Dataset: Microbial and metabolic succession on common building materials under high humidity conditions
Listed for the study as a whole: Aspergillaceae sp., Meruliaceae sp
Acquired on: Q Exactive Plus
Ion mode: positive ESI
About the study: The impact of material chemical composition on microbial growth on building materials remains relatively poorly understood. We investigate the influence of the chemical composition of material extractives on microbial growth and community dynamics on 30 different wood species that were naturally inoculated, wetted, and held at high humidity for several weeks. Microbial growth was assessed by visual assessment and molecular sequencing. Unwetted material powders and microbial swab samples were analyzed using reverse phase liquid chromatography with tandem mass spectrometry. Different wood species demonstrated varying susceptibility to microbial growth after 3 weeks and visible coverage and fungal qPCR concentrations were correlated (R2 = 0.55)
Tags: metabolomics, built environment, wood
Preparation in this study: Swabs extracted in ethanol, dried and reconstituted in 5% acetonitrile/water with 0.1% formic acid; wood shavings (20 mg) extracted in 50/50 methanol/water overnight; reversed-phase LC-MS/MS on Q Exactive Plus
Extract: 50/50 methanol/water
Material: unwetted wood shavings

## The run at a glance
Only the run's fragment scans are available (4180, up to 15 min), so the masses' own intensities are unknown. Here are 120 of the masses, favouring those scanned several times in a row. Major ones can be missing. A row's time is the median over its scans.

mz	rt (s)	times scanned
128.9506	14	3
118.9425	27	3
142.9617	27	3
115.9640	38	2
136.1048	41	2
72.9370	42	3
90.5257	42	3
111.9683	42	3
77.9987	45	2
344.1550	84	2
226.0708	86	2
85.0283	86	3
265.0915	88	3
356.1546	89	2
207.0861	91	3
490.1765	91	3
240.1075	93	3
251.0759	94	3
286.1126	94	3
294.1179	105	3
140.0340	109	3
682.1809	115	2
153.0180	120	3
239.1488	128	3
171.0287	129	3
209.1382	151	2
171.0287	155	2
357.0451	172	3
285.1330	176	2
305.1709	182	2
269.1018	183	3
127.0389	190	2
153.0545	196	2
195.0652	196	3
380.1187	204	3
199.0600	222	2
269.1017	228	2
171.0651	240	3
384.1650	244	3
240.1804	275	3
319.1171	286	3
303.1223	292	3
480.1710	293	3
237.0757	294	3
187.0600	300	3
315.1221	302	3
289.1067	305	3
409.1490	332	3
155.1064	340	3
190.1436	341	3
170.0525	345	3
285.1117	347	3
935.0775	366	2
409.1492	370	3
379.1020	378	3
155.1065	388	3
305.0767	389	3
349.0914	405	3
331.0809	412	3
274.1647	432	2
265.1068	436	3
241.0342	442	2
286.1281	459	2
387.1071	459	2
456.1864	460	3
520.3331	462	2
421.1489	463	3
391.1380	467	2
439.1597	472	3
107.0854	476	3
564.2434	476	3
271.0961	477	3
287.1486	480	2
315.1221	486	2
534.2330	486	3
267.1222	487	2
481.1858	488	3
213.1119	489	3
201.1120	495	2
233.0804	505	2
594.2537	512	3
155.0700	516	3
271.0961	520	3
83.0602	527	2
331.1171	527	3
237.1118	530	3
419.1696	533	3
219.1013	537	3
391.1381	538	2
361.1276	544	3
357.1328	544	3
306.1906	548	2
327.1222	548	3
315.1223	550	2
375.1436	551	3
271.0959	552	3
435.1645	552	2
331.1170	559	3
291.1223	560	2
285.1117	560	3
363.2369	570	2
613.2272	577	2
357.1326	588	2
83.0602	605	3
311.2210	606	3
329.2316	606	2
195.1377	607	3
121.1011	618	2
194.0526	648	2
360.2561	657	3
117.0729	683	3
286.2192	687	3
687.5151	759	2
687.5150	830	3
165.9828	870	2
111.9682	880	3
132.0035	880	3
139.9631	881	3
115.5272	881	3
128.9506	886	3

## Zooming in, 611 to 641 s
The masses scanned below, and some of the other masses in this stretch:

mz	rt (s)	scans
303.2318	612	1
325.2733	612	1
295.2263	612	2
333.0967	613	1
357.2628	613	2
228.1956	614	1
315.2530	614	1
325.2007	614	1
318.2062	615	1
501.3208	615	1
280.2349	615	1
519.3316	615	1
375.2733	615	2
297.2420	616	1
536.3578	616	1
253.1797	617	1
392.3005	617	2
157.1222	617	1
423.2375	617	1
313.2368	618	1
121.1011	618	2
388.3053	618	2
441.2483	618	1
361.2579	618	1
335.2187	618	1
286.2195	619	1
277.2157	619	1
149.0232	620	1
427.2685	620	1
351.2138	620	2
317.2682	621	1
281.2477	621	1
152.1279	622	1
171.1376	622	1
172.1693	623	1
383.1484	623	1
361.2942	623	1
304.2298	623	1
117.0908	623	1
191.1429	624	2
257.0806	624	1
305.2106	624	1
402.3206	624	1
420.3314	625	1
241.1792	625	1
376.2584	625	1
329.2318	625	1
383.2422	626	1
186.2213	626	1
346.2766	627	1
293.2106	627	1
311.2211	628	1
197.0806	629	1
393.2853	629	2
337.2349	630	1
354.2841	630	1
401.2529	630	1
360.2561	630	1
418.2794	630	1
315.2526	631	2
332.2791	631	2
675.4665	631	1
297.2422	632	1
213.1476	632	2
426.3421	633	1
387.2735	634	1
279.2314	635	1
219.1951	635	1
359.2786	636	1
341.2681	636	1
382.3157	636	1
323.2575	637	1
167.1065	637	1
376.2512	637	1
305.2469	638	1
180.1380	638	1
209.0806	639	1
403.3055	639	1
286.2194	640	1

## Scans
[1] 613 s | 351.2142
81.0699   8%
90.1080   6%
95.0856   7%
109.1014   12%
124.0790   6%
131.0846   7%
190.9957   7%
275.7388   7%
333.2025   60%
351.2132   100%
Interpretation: Ion formula probably C18H32NaO5+.
Annotated peaks: 81.0699 C6H9+ | 95.0856 C7H11+ | 109.1014 C8H13+ | 131.0846 C10H11+ | 333.2025 C18H30NaO4+ (loss of H2O) | 351.2132 C18H32NaO5+ (precursor)

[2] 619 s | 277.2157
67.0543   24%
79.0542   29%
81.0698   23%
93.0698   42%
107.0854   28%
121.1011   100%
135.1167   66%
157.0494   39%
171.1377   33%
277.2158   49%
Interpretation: The ion is C18H29O2+.
Annotated peaks: 67.0543 C5H7+ | 79.0542 C6H7+ | 81.0698 C6H9+ | 93.0698 C7H9+ | 107.0854 C8H11+ | 121.1011 C9H13+ | 135.1167 C10H15+ | 171.1377 C10H19O2+ | 277.2158 C18H29O2+ (precursor)

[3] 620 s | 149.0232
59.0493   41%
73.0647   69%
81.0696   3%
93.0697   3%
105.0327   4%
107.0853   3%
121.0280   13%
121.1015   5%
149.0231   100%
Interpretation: Ion formula probably C8H5O3+. The call may need more than this one scan.

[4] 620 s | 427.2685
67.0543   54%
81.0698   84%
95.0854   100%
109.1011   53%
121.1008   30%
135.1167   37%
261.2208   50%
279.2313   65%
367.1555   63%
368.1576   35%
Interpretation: Ion formula probably C23H39O7+.
Annotated peaks: 67.0543 C5H7+ | 81.0698 C6H9+ | 95.0854 C7H11+ | 109.1011 C8H13+ | 121.1008 C9H13+ | 135.1167 C10H15+ | 261.2208 C18H29O+ | 279.2313 C18H31O2+
Candidates for C23H38O7 [M+H]+, with the chance of each: CCC=CCC=CCC=CCCCCCCCC(=O)OC1(O)OCC(O)C(O)C1O (in silico): 0.13 | not listed: 0.87

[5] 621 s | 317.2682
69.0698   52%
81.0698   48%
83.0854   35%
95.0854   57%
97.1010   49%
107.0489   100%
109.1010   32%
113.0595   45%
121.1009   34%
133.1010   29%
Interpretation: Likely 9,10-Dihydroxystearic acid, CCCCCCCCC(O)C(O)CCCCCCCC(=O)O or a close isomer (C18H36O4, [M+H]+). Class: Fatty Acyls.
Annotated peaks: 69.0698 C5H9+ | 81.0698 C6H9+ | 83.0854 C6H11+ | 95.0854 C7H11+ | 97.1010 C7H13+ | 107.0489 C7H7O+ | 109.1010 C8H13+ | 113.0595 C6H9O2+ | 121.1009 C9H13+ | 133.1010 C10H13+

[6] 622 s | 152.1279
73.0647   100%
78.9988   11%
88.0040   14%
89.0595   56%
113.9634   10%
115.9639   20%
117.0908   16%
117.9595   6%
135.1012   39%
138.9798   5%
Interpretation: Tentatively 2-(2-Ethoxyethoxy)ethanol, CCOCCOCCO (C6H14O3, [M+NH4]+). Class: Organooxygen compounds.
Annotated peaks: 73.0647 C4H9O+ | 89.0595 C4H9O2+ | 117.0908 C6H13O2+ (loss of H2O + NH3) | 135.1012 C6H15O3+ (loss of NH3)
Candidates for C6H14O3 [M+NH4]+, with the chance of each: 2-(2-Ethoxyethoxy)ethanol, CCOCCOCCO: 0.67 | not listed: 0.33

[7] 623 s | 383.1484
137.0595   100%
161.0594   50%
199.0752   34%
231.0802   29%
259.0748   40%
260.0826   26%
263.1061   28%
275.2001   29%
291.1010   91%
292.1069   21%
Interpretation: The ion is C22H23O6+.
Annotated peaks: 137.0595 C8H9O2+ | 161.0594 C10H9O2+ | 199.0752 C13H11O2+ | 231.0802 C17H11O+ | 260.0826 C18H12O2+• | 263.1061 C18H15O2+ | 291.1010 C19H15O3+ (loss of C3H8O3)

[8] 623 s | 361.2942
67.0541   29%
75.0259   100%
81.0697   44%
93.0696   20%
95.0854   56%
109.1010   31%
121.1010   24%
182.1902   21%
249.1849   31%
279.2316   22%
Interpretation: C20H41O5+; most likely C20H40O5 as [M+H]+. No structure assigned. A better scan would help confirm this.
Annotated peaks: 67.0541 C5H7+ | 81.0697 C6H9+ | 93.0696 C7H9+ | 95.0854 C7H11+ | 109.1010 C8H13+ | 121.1010 C9H13+ | 279.2316 C18H31O2+

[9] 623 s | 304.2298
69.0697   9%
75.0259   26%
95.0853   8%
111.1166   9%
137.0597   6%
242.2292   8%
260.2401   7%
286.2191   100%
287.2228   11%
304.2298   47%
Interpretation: Mass differences fit H2O to 286.2191. Candidate ion formulas, none certain: C16H34NO2S+, score 0.51. Top candidate: [M+H]+ of C16H33NO2S. Assuming C16H34NO2S+: assigned ions: 286.2191 C16H32NOS+, 260.2401 C15H34NS+, 111.1166 C8H15+, 95.0853 C7H11+, 75.0259 C3H7S+, 69.0697 C5H9+. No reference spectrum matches.

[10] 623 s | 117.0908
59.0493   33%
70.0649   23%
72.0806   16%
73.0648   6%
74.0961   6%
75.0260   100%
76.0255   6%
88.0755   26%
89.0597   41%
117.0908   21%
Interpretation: Mass differences fit C2H4 to 89.0597. Fragments with one fitting formula: 89.0597 C4H9O2+, 88.0755 C4H10NO+, 73.0648 C4H9O+, 72.0806 C4H10N+, 70.0649 C4H8N+, 59.0493 C3H7O+. Often a marker: 89.0597 (polyethylene glycol unit), 70.0649 (proline immonium); isomers are possible. No formula scored well. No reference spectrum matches.

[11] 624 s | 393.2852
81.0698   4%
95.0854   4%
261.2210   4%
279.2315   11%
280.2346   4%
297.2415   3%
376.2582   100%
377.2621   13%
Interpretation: Ion formula probably C21H37N4O3+.
Annotated peaks: 261.2210 C18H29O+ | 279.2315 C18H31O2+ | 376.2582 C21H34N3O3+ (loss of NH3)
Candidates for C21H33N3O3 [M+NH4]+, with the chance of each: CC(C)(C)C(=O)Nc1cc(NC(=O)C(C)(C)C)cc(NC(=O)C(C)(C)C)c1: 0.21 | not listed: 0.79

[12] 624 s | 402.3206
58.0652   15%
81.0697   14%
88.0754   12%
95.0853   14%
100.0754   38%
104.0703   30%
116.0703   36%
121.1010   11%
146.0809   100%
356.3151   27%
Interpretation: The ion is C22H44NO5+.
Annotated peaks: 58.0652 C3H8N+ | 81.0697 C6H9+ | 88.0754 C4H10NO+ | 95.0853 C7H11+ | 100.0754 C5H10NO+ | 104.0703 C4H10NO2+ | 116.0703 C5H10NO2+ | 121.1010 C9H13+ | 146.0809 C6H12NO3+ | 356.3151 C21H42NO3+ (loss of CH2O2)

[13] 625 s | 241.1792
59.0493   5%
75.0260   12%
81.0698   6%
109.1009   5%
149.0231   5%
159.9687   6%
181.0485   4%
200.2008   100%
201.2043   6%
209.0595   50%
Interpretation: Ion formula probably C14H25O3+. This ion alone may not settle the call. Some main peaks are unassigned, so the spectrum may be mixed.

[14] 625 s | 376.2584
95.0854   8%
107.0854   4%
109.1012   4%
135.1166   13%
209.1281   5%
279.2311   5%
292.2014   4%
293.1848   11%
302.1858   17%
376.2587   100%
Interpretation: The ion is C21H34N3O3+.
Annotated peaks: 95.0854 C7H11+ | 107.0854 C8H11+ | 109.1012 C8H13+ | 135.1166 C10H15+ | 209.1281 C11H17N2O2+ | 279.2311 C18H31O2+ (loss of C3H3N3O) | 292.2014 C16H26N3O2+ (loss of C5H8O) | 293.1848 C16H25N2O3+ (loss of C5H9N) | 302.1858 C17H24N3O2+ (loss of C4H10O) | 376.2587 C21H34N3O3+ (precursor)

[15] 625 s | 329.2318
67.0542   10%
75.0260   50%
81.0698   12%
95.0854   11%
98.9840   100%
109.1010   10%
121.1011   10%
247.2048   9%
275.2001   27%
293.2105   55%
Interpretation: C18H33O5+; most likely C18H32O5 as [M+H]+. No structure assigned. Some main peaks are unassigned, so the spectrum may be mixed.

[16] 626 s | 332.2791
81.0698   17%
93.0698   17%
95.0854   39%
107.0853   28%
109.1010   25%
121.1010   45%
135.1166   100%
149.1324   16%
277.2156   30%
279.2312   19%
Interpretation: C18H38NO4+; most likely C18H34O4 as [M+NH4]+. No structure assigned.
Annotated peaks: 81.0698 C6H9+ | 93.0698 C7H9+ | 95.0854 C7H11+ | 107.0853 C8H11+ | 109.1010 C8H13+ | 121.1010 C9H13+ | 135.1166 C10H15+ | 149.1324 C11H17+ | 279.2312 C18H31O2+ (loss of 2 H2O + NH3)

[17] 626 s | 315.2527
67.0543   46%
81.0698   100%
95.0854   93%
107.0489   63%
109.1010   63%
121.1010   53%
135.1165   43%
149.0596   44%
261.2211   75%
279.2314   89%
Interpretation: Elutes with scan 16, and together they fit one molecule, C18H34O4, as [M+NH4]+ there and [M+H]+ here. The ion is then C18H35O4+.
Annotated peaks: 67.0543 C5H7+ | 81.0698 C6H9+ | 95.0854 C7H11+ | 107.0489 C7H7O+ | 109.1010 C8H13+ | 121.1010 C9H13+ | 135.1165 C10H15+ | 261.2211 C18H29O+ (loss of 3 H2O) | 279.2314 C18H31O2+ (loss of 2 H2O)

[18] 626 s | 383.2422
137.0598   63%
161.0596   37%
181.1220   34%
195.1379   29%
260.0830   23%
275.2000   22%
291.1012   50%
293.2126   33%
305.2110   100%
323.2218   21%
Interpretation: C21H35O6+; most likely C21H34O6 as [M+H]+. No structure assigned.
Annotated peaks: 137.0598 C8H9O2+ | 161.0596 C10H9O2+ | 181.1220 C11H17O2+ | 195.1379 C12H19O2+ | 275.2000 C18H27O2+ | 305.2110 C19H29O3+ (loss of C2H6O3) | 323.2218 C19H31O4+ (loss of C2H4O2)

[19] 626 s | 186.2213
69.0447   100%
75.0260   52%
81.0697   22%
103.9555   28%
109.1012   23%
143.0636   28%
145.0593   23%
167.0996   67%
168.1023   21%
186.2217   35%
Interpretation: Ion formula probably C12H28N+. A better scan would help confirm this. Some main peaks are unassigned, so the spectrum may be mixed.

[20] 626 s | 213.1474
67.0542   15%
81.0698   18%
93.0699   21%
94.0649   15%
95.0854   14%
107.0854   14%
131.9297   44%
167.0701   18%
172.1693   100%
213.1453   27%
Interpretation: Ion formula probably C12H21O3+. A better scan would help confirm this. Some main peaks are unassigned, so the spectrum may be mixed.

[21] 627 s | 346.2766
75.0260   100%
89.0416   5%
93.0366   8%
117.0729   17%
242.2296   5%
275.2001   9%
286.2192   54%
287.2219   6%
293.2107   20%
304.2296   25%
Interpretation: Mass differences fit C3H6 to 304.2296. Candidate ion formulas, none certain: C19H40NO2S+, score 0.11. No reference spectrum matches.

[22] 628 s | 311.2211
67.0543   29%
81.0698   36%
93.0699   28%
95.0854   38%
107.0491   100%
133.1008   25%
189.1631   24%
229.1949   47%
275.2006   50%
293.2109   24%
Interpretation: Comes out with scan 15, and together they fit one molecule, C18H32O5, as [M+H]+ there and [M+H-H2O]+ here. That would make the ion C18H31O4+.
Annotated peaks: 67.0543 C5H7+ | 81.0698 C6H9+ | 93.0699 C7H9+ | 95.0854 C7H11+ | 107.0491 C7H7O+ | 133.1008 C10H13+ | 189.1631 C14H21+ | 229.1949 C17H25+ | 275.2006 C18H27O2+ (loss of 2 H2O) | 293.2109 C18H29O3+ (loss of H2O)

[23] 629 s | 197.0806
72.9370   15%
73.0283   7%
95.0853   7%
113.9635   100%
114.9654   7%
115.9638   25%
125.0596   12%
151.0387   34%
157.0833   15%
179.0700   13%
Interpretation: C10H13O4+; most likely C10H12O4 as [M+H]+. No structure assigned. Some main peaks are unassigned, so the spectrum may be mixed.

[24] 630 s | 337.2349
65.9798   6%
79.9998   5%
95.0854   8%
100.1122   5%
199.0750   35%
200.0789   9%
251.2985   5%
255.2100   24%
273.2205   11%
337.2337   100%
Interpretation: Comes out with scan 16, and the two masses fit one molecule, C18H34O4, as [M+NH4]+ there and [M+Na]+ here. From this scan alone: Fragments with one fitting formula: 100.1122 C6H14N+, 95.0854 C7H11+. No formula scored well. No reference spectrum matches.

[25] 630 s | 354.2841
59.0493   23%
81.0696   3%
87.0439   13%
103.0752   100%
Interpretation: C17H40NO6+; most likely C17H36O6 as [M+NH4]+. No structure assigned. Class: Organooxygen compounds.
Annotated peaks: 59.0493 C3H7O+ | 87.0439 C4H7O2+ | 103.0752 C5H11O2+
Candidates for C17H36O6 [M+NH4]+, with the chance of each: CCCCOCCOCCOCOCCOCCOCCCC: 0.42 | not listed: 0.58

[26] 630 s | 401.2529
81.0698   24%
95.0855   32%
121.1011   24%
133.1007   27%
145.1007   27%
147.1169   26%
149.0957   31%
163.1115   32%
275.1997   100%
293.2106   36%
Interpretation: Ion formula probably C21H37O7+.
Annotated peaks: 81.0698 C6H9+ | 95.0855 C7H11+ | 121.1011 C9H13+ | 133.1007 C10H13+ | 145.1007 C11H13+ | 147.1169 C11H15+ | 149.0957 C10H13O+ | 163.1115 C11H15O+ | 275.1997 C18H27O2+ | 293.2106 C18H29O3+

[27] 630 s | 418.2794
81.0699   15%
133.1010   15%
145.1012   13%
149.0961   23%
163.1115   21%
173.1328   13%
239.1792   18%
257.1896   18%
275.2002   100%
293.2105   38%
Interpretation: Candidate ion formulas, none certain: C21H40NO7+, score 0.82. Assuming C21H40NO7+: assigned ions: 293.2105 C18H29O3+, 275.2002 C18H27O2+, 257.1896 C18H25O+, 239.1792 C18H23+, 173.1328 C13H17+, 163.1115 C11H15O+, 149.0961 C10H13O+, 145.1012 C11H13+, 133.1010 C10H13+, 81.0699 C6H9+. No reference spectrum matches.

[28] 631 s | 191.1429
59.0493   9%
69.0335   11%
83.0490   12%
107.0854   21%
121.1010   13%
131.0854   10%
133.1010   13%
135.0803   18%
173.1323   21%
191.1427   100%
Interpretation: The ion is C13H19O+.
Annotated peaks: 59.0493 C3H7O+ | 69.0335 C4H5O+ | 83.0490 C5H7O+ | 107.0854 C8H11+ (loss of C5H8O) | 121.1010 C9H13+ (loss of C4H6O) | 131.0854 C10H11+ (loss of C3H8O) | 133.1010 C10H13+ (loss of C3H6O) | 135.0803 C9H11O+ (loss of C4H8) | 173.1323 C13H17+ (loss of H2O) | 191.1427 C13H19O+ (precursor)

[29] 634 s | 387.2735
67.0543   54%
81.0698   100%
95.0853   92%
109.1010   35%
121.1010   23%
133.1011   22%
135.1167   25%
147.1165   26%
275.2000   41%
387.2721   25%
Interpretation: C21H39O6+; most likely C21H38O6 as [M+H]+. No structure assigned.
Annotated peaks: 67.0543 C5H7+ | 81.0698 C6H9+ | 95.0853 C7H11+ | 109.1010 C8H13+ | 121.1010 C9H13+ | 133.1011 C10H13+ | 135.1167 C10H15+ | 147.1165 C11H15+ | 275.2000 C18H27O2+ | 387.2721 C21H39O6+ (precursor)

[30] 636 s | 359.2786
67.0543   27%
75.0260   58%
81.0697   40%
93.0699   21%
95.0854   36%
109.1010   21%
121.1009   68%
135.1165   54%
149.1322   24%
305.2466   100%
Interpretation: Tentatively 13,14-dihydro Prostaglandin F1-alpha, CCCCCC(O)CCC1C(O)CC(O)C1CCCCCCC(=O)O (C20H38O5, [M+H]+).
Annotated peaks: 67.0543 C5H7+ | 81.0697 C6H9+ | 93.0699 C7H9+ | 95.0854 C7H11+ | 109.1010 C8H13+ | 121.1009 C9H13+ | 135.1165 C10H15+ | 149.1322 C11H17+ | 305.2466 C20H33O2+ (loss of 3 H2O)
Candidates for C20H38O5 [M+H]+, with the chance of each: 13,14-dihydro Prostaglandin F1-alpha, CCCCCC(O)CCC1C(O)CC(O)C1CCCCCCC(=O)O: 0.50 | CCCCCC(O)CCC1C(CCCCCCC(=O)O)CC(O)C1O: 0.07 | CCCCCCCC(O)C1C(O)CC(O)C1CCCCCCC(=O)O: 0.04 | not listed: 0.39

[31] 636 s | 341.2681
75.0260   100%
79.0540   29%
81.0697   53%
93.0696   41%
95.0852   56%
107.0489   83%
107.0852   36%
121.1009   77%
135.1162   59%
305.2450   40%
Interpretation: Comes out with scan 30, and together they fit one molecule, C20H38O5, as [M+H]+ there and [M+H-H2O]+ here. The ion is then C20H37O4+.
Annotated peaks: 79.0540 C6H7+ | 81.0697 C6H9+ | 93.0696 C7H9+ | 95.0852 C7H11+ | 107.0489 C7H7O+ | 107.0852 C8H11+ | 121.1009 C9H13+ | 135.1162 C10H15+

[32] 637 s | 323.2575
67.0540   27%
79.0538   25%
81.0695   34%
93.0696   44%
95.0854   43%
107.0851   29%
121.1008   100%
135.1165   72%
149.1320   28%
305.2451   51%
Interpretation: Appears at about the same time as scan 30, and together they fit one molecule, C20H38O5, as [M+H]+ there and [M+H-2H2O]+ here. The ion is then C20H35O3+.
Annotated peaks: 67.0540 C5H7+ | 79.0538 C6H7+ | 81.0695 C6H9+ | 93.0696 C7H9+ | 95.0854 C7H11+ | 107.0851 C8H11+ | 121.1008 C9H13+ | 135.1165 C10H15+ | 149.1320 C11H17+

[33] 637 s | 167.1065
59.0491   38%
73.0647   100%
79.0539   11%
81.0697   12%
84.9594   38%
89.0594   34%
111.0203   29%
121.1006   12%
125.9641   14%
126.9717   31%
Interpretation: The ion is C10H15O2+.
Annotated peaks: 59.0491 C3H7O+ | 73.0647 C4H9O+ (loss of C6H6O) | 79.0539 C6H7+ (loss of C4H8O2) | 81.0697 C6H9+ (loss of C4H6O2) | 121.1006 C9H13+ (loss of CH2O2)

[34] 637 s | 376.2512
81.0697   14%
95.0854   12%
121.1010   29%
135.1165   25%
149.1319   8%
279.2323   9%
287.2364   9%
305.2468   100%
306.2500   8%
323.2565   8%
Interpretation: Fragments with one fitting formula: 149.1319 C11H17+, 135.1165 C10H15+, 121.1010 C9H13+, 95.0854 C7H11+, 81.0697 C6H9+. No formula scored well. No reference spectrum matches.

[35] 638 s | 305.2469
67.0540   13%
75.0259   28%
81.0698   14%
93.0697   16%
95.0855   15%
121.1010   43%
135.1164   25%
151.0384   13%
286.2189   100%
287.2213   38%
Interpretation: Ion formula probably C20H33O2+.

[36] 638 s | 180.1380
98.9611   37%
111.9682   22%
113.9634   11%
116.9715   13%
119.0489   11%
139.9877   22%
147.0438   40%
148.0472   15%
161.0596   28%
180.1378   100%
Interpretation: Ion formula probably C11H18NO+. Some main peaks are unassigned, so the spectrum may be mixed.

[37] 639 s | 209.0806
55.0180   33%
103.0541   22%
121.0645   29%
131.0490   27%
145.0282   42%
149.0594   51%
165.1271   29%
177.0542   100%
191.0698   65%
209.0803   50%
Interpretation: Level 3: C11H12O4 | [M+H]+ | Sinapaldehyde or isomer | COc1cc(C=CC=O)cc(OC)c1O.
Annotated peaks: 55.0180 C3H3O+ | 103.0541 C8H7+ | 121.0645 C8H9O+ (loss of C3H4O3) | 131.0490 C9H7O+ (loss of C2H6O3) | 145.0282 C9H5O2+ | 149.0594 C9H9O2+ (loss of C2H4O2) | 177.0542 C10H9O3+ (loss of CH4O) | 191.0698 C11H11O3+ (loss of H2O) | 209.0803 C11H13O4+ (precursor)

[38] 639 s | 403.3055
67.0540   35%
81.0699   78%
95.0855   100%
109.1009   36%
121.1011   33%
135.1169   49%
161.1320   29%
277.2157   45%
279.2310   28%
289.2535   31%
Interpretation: Candidate ion formulas, none certain: C22H43O6+, score 0.65. Top candidate: [M+H]+ of C22H42O6. Assuming C22H43O6+: peaks explained: 289.2535 C20H33O+, 161.1320 C12H17+, 135.1169 C10H15+, 121.1011 C9H13+, 109.1009 C8H13+, 95.0855 C7H11+, 81.0699 C6H9+, 67.0540 C5H7+. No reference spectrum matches.

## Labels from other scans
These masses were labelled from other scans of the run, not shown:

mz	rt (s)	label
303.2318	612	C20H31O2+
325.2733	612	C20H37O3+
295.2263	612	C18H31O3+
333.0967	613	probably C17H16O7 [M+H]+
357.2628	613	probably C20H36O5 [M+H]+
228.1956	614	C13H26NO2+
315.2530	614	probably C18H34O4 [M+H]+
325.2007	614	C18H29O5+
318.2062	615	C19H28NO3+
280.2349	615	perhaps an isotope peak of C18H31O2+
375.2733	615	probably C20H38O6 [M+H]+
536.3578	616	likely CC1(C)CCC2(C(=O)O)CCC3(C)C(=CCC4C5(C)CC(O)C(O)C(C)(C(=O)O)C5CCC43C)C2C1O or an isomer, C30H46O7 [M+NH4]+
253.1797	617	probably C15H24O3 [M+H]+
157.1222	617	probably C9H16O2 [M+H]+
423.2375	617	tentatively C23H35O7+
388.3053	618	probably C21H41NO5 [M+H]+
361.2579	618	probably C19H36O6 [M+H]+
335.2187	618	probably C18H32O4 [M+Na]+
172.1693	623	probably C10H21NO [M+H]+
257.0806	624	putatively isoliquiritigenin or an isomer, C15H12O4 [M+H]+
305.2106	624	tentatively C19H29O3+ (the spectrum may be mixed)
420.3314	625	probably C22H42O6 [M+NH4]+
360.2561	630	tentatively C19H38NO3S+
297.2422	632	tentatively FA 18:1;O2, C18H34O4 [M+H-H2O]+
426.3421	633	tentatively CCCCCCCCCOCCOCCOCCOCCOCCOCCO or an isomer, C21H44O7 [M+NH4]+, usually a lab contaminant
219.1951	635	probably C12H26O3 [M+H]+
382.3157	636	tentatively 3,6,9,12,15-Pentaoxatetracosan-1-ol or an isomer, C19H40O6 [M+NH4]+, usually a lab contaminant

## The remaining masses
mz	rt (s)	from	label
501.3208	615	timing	probably [M+H-H2O]+ of the molecule that gives 536.3578 (C30H46O7)
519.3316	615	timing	probably [M+H]+ of the molecule that gives 536.3578 (C30H46O7)
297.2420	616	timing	probably [M+H-H2O]+ of the molecule that gives 315.2530 (C18H34O4)
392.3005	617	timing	probably [M+NH4]+ of the molecule that gives 375.2733 (C20H38O6)
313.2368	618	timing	probably [2M+H]+ of the molecule that gives 157.1222 (C9H16O2)
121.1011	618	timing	probably [M+H-2H2O]+ of the molecule that gives 157.1222 (C9H16O2)
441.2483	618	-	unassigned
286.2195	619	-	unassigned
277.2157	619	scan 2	C18H29O2+
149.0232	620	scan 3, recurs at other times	tentatively C8H5O3+ (perhaps background, or a peak's tail)
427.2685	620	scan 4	tentatively C23H39O7+
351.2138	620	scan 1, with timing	probably [M+Na]+ of the molecule that gives 329.2318 (C18H32O5)
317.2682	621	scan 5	likely 9,10-Dihydroxystearic acid or an isomer, C18H36O4 [M+H]+
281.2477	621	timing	probably [M+H-2H2O]+ of the molecule that gives 317.2682 (likely 9,10-Dihydroxystearic acid or an isomer)
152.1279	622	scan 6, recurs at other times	tentatively 2-(2-Ethoxyethoxy)ethanol, C6H14O3 [M+NH4]+, usually a lab contaminant (perhaps background, or a peak's tail)
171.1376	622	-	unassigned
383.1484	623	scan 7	C22H23O6+
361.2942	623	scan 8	probably C20H40O5 [M+H]+
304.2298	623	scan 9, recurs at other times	unassigned (perhaps background, or a peak's tail)
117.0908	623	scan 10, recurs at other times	unassigned (perhaps background, or a peak's tail)
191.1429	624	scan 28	C13H19O+
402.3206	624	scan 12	C22H44NO5+
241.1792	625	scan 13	tentatively C14H25O3+ (the spectrum may be mixed)
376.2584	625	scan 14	C21H34N3O3+
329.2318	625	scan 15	probably C18H32O5 [M+H]+ (the spectrum may be mixed)
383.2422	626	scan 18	probably C21H34O6 [M+H]+
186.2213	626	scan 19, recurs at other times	tentatively C12H28N+ (the spectrum may be mixed) (perhaps background, or a peak's tail)
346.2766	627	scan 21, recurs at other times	unassigned (perhaps background, or a peak's tail)
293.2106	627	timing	probably [M+H-2H2O]+ of the molecule that gives 329.2318 (C18H32O5)
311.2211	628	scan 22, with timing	probably [M+H-H2O]+ of the molecule that gives 329.2318 (C18H32O5)
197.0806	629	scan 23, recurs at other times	probably C10H12O4 [M+H]+ (the spectrum may be mixed) (perhaps background, or a peak's tail)
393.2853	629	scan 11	tentatively C21H37N4O3+
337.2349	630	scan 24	unassigned
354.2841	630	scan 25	probably C17H36O6 [M+NH4]+
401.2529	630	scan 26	tentatively C21H37O7+
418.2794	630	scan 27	unassigned
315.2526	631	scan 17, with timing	probably [M+H]+ of the molecule that gives 297.2422 (tentatively FA 18:1;O2)
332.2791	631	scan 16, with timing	probably [M+NH4]+ of the molecule that gives 297.2422 (tentatively FA 18:1;O2)
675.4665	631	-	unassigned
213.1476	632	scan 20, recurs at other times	tentatively C12H21O3+ (the spectrum may be mixed) (perhaps background, or a peak's tail)
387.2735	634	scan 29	probably C21H38O6 [M+H]+
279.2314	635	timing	probably [M+H-2H2O]+ of the molecule that gives 297.2422 (tentatively FA 18:1;O2)
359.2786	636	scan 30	tentatively 13,14-dihydro Prostaglandin F1-alpha, C20H38O5 [M+H]+
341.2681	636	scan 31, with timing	probably [M+H-H2O]+ of the molecule that gives 359.2786 (tentatively 13,14-dihydro Prostaglandin F1-alpha)
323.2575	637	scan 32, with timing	probably [M+H-2H2O]+ of the molecule that gives 359.2786 (tentatively 13,14-dihydro Prostaglandin F1-alpha)
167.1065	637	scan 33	C10H15O2+
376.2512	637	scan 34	unassigned
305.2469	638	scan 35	tentatively C20H33O2+
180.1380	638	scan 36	tentatively C11H18NO+ (the spectrum may be mixed)
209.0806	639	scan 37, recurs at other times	tentatively Sinapaldehyde or an isomer, C11H12O4 [M+H]+ (perhaps background, or a peak's tail)
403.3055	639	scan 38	unassigned
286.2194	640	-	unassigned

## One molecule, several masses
- At 614 s, 2 masses probably come from one molecule, C18H34O4: 315.2530 [M+H]+ and 297.2420 [M+H-H2O]+.
- At 615 s, 2 masses probably come from one molecule, C20H38O6: 375.2733 [M+H]+ and 392.3005 [M+NH4]+.
- At 616 s, 3 masses probably come from one molecule, likely CC1(C)CCC2(C(=O)O)CCC3(C)C(=CCC4C5(C)CC(O)C(O)C(C)(C(=O)O)C5CCC43C)C2C1O or an isomer (C30H46O7): 536.3578 [M+NH4]+, 519.3316 [M+H]+ and 501.3208 [M+H-H2O]+.
- At 617 s, 3 masses probably come from one molecule, C9H16O2: 157.1222 [M+H]+, 121.1011 [M+H-2H2O]+ and 313.2368 [2M+H]+.
- At 621 s, 2 masses probably come from one molecule, likely 9,10-Dihydroxystearic acid or an isomer (C18H36O4): 317.2682 [M+H]+ and 281.2477 [M+H-2H2O]+.
- At 625 s, 4 masses probably come from one molecule, C18H32O5: 329.2318 [M+H]+, 351.2138 [M+Na]+, 311.2211 [M+H-H2O]+ and 293.2106 [M+H-2H2O]+.
- At 632 s, 4 masses probably come from one molecule, tentatively FA 18:1;O2 (C18H34O4): 297.2422 [M+H-H2O]+, 315.2526 [M+H]+, 332.2791 [M+NH4]+ and 279.2314 [M+H-2H2O]+.
- At 636 s, 3 masses probably come from one molecule, tentatively 13,14-dihydro Prostaglandin F1-alpha (C20H38O5): 359.2786 [M+H]+, 341.2681 [M+H-H2O]+ and 323.2575 [M+H-2H2O]+.